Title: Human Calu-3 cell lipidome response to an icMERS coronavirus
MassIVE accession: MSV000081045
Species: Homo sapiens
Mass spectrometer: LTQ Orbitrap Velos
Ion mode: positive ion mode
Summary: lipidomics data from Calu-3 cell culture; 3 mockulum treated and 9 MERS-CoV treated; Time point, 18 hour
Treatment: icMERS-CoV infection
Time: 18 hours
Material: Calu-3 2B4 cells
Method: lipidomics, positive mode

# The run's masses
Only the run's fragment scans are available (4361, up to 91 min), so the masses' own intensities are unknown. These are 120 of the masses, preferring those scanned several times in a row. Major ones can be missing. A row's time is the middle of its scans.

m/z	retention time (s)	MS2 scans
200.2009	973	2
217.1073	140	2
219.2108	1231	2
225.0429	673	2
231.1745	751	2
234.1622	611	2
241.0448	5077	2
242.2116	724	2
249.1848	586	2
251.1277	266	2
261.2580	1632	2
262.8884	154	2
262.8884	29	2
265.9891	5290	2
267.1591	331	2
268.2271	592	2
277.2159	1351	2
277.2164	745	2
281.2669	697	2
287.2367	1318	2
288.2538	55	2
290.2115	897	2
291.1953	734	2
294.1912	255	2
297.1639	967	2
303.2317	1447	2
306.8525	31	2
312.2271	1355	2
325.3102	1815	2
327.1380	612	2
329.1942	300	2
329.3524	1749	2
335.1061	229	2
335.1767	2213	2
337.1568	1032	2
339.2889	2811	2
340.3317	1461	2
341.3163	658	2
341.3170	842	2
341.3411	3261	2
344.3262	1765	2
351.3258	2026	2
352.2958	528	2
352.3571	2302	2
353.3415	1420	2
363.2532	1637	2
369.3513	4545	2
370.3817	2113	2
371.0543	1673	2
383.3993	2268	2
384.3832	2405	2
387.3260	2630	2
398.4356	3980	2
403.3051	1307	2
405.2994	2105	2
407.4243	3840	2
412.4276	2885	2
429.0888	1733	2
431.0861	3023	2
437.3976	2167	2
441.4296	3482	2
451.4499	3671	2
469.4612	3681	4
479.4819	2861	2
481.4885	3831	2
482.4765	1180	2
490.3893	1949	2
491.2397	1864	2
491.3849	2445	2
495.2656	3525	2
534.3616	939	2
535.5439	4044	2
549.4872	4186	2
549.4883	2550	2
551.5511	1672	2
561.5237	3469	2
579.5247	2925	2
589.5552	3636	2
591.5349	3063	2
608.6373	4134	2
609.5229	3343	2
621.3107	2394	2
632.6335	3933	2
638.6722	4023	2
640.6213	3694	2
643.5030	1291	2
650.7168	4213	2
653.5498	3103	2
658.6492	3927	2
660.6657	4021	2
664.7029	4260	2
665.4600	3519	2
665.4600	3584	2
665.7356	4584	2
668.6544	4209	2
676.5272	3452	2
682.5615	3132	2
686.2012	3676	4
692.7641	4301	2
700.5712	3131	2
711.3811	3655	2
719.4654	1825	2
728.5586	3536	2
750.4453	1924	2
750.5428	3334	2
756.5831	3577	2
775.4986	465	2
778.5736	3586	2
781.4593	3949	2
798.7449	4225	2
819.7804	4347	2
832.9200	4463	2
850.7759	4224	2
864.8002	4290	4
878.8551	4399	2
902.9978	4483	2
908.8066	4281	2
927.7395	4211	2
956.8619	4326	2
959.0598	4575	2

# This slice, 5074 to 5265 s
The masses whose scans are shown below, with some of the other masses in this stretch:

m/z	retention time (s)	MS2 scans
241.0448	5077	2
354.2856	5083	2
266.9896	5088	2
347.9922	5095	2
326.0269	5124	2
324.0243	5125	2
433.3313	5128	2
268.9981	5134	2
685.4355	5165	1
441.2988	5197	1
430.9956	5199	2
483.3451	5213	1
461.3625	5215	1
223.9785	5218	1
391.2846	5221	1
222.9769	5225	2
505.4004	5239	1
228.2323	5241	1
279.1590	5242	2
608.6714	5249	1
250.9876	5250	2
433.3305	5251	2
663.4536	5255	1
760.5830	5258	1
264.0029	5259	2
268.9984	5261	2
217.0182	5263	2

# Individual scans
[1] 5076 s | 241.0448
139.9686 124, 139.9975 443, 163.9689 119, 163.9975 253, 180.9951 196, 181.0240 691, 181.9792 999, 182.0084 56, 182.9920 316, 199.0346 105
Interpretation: Mass differences fit C2H2O to 199.0346, C2H4O2 to 181.0240.

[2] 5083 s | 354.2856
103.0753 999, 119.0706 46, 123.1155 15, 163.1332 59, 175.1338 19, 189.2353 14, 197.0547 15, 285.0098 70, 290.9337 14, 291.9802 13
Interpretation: Best ion formula, uncertain: C17H40NO6+. (p = 0.68).
Possible structures for C17H36O6 [M+NH4]+ (probability): 47% CCCCOCCOCCOCOCCOCCOCCCC | 53% other
Peak assignments: 163.1332 C8H19O3+ (C9H21NO3 lost) | 119.0706 C5H11O3+ | 103.0753 C5H11O2+

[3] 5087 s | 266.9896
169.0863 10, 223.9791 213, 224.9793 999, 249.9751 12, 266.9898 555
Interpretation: Likely inorganic or metal-containing ion. (p = 0.80)

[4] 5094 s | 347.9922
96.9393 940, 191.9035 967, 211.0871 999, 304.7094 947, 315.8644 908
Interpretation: Likely inorganic or metal-containing ion. (p = 0.65)

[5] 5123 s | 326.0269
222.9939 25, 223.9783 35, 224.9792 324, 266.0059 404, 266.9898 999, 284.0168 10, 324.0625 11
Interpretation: Ranked ion formulas (unconfirmed): C14H7F3NO5+, score 0.36; C12H12N3O4S2+, score 0.31. Mass differences fit C2H4O2 to 266.0059.

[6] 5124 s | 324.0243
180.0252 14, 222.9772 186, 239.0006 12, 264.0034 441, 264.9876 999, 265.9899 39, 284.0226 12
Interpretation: Ranked ion formulas (unconfirmed): C6H16NO10P2+, score 0.12. Mass differences fit C2H4O2 to 264.0034.

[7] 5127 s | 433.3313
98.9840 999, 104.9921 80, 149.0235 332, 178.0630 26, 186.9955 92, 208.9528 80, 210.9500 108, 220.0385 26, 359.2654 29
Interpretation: Best ion formula, uncertain: C27H45O4+. A better scan would help confirm this. Much of the strong signal is not assigned to this ion.

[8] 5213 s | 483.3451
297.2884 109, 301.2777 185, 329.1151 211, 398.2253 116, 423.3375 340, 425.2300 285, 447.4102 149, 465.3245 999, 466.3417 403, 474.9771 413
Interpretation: The ion is C29H48NaO4+. This ion alone may not settle the call.

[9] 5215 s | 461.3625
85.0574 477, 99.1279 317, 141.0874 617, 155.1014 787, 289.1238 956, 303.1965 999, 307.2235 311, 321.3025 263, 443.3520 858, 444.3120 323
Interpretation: The ion is C29H49O4+. Much of the strong signal is not assigned to this ion.

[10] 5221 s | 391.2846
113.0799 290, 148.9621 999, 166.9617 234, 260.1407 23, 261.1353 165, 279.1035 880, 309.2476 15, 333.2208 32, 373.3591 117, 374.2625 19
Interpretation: The ion is C24H39O4+. A better scan would help confirm this. Much of the strong signal is not assigned to this ion.

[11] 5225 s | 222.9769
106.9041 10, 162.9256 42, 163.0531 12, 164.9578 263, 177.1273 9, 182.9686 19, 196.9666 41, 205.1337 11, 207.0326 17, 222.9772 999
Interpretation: Likely inorganic or metal-containing ion. (p = 0.80)

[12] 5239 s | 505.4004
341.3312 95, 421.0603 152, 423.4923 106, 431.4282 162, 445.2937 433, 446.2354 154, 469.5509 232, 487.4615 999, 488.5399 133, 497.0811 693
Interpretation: Best ion formula, uncertain: C30H53N2O4+. A better scan would help confirm this. Much of the strong signal is not assigned to this ion.

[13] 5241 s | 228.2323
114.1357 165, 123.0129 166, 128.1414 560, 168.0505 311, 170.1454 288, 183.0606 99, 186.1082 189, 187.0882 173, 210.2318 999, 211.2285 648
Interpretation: Best ion formula, uncertain: C14H30NO+. Much of the strong signal is not assigned to this ion.

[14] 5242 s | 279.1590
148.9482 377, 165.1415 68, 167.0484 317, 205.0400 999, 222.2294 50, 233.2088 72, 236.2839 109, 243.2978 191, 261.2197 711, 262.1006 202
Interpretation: The ion is C16H23O4+. A better scan would help confirm this. Much of the strong signal is not assigned to this ion.

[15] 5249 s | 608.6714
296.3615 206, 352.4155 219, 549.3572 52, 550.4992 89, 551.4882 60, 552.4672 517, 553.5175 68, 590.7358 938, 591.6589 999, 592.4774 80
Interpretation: Likely inorganic or metal-containing ion. A better scan would help confirm this. (p = 0.78)

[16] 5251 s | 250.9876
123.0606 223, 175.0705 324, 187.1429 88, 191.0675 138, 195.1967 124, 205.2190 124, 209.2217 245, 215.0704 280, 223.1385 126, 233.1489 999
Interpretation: Likely inorganic or metal-containing ion. A better scan would help confirm this. (p = 0.78)

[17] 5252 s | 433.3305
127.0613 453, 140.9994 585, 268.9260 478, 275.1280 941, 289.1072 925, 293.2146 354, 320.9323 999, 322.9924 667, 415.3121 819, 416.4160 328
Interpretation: Best ion formula, uncertain: C27H45O4+. A better scan would help confirm this. Much of the strong signal is not assigned to this ion.

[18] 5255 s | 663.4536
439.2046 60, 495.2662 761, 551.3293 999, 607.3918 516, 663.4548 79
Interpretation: Tentatively Tris(2,4-di-tert-butylphenyl)phosphate, CC(C)(C)c1ccc(OP(=O)(Oc2ccc(C(C)(C)C)cc2C(C)(C)C)Oc2ccc(C(C)(C)C)cc2C(C)(C)C)c(C(C)(C)C)c1 (C42H63O4P, [M+H]+). (p = 0.54).
Possible structures for C42H63O4P [M+H]+ (probability): 54% Tris(2,4-di-tert-butylphenyl)phosphate, CC(C)(C)c1ccc(OP(=O)(Oc2ccc(C(C)(C)C)cc2C(C)(C)C)Oc2ccc(C(C)(C)C)cc2C(C)(C)C)c(C(C)(C)C)c1 | 4% tris(3,5-ditert-butylphenyl) phosphate, CC(C)(C)c1cc(OP(=O)(Oc2cc(C(C)(C)C)cc(C(C)(C)C)c2)Oc2cc(C(C)(C)C)cc(C(C)(C)C)c2)cc(C(C)(C)C)c1 | 42% other
Peak assignments: 663.4548 C42H64O4P+ precursor | 607.3918 C38H56O4P+ (C4H8 lost) | 551.3293 C34H48O4P+ (C8H16 lost) | 495.2662 C30H40O4P+ (C12H24 lost) | 439.2046 C26H32O4P+

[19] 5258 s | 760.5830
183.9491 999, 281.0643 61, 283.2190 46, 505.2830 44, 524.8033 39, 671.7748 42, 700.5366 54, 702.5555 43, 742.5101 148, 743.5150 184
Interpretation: Best ion formula, uncertain: C42H83NO8P+. A better scan would help confirm this. Much of the strong signal is not assigned to this ion.

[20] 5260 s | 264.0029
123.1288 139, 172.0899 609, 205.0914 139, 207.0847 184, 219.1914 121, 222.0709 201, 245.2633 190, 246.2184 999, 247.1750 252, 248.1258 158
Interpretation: Likely inorganic or metal-containing ion. A better scan would help confirm this. (p = 0.78)

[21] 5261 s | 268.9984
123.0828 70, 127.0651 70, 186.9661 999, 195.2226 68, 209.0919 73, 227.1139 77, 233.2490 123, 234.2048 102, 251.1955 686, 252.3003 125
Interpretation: Probably not a sample metabolite as such: salt cluster ion, C6H9O6Na4+. A better scan would help confirm this. (p = 0.95)

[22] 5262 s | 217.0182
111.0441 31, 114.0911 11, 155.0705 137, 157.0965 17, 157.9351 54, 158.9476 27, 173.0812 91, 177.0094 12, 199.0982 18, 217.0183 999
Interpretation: Fragments with one fitting formula: 111.0441 C6H7O2+.

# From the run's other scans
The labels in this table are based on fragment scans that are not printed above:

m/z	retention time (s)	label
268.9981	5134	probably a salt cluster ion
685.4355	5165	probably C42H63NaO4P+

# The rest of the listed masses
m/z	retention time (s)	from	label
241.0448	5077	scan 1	unknown
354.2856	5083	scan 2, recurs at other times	tentatively C17H40NO6+ (perhaps background, or a peak's tail)
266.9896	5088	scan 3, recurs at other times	probably an inorganic or metal-containing ion (perhaps background, or a peak's tail)
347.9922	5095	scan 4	probably an inorganic or metal-containing ion
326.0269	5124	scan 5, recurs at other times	unknown (perhaps background, or a peak's tail)
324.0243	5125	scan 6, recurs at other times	unknown (perhaps background, or a peak's tail)
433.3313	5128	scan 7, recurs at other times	tentatively C27H45O4+ (the spectrum may be mixed) (perhaps background, or a peak's tail)
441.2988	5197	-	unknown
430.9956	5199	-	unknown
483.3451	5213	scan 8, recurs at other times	probably C29H48NaO4+ (perhaps background, or a peak's tail)
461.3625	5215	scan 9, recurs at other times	probably C29H49O4+ (the spectrum may be mixed) (perhaps background, or a peak's tail)
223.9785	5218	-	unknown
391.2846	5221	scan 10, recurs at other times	probably C24H39O4+ (the spectrum may be mixed) (perhaps background, or a peak's tail)
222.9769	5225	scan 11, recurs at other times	probably an inorganic or metal-containing ion (perhaps background, or a peak's tail)
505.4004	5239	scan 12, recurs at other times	tentatively C30H53N2O4+ (the spectrum may be mixed) (perhaps background, or a peak's tail)
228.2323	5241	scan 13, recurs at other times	tentatively C14H30NO+ (the spectrum may be mixed) (perhaps background, or a peak's tail)
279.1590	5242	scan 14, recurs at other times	probably C16H23O4+ (the spectrum may be mixed) (perhaps background, or a peak's tail)
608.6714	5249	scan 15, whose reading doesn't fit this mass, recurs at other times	unknown (perhaps background, or a peak's tail)
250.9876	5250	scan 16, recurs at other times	probably an inorganic or metal-containing ion (perhaps background, or a peak's tail)
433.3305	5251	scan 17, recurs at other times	tentatively C27H45O4+ (the spectrum may be mixed) (perhaps background, or a peak's tail)
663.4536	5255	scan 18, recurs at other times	tentatively Tris(2,4-di-tert-butylphenyl)phosphate, C42H63O4P [M+H]+, usually a lab contaminant (perhaps background, or a peak's tail)
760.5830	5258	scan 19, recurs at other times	tentatively C42H83NO8P+ (the spectrum may be mixed) (perhaps background, or a peak's tail)
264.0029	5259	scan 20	probably an inorganic or metal-containing ion
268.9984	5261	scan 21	probably a salt cluster ion
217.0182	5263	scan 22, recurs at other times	unknown (perhaps background, or a peak's tail)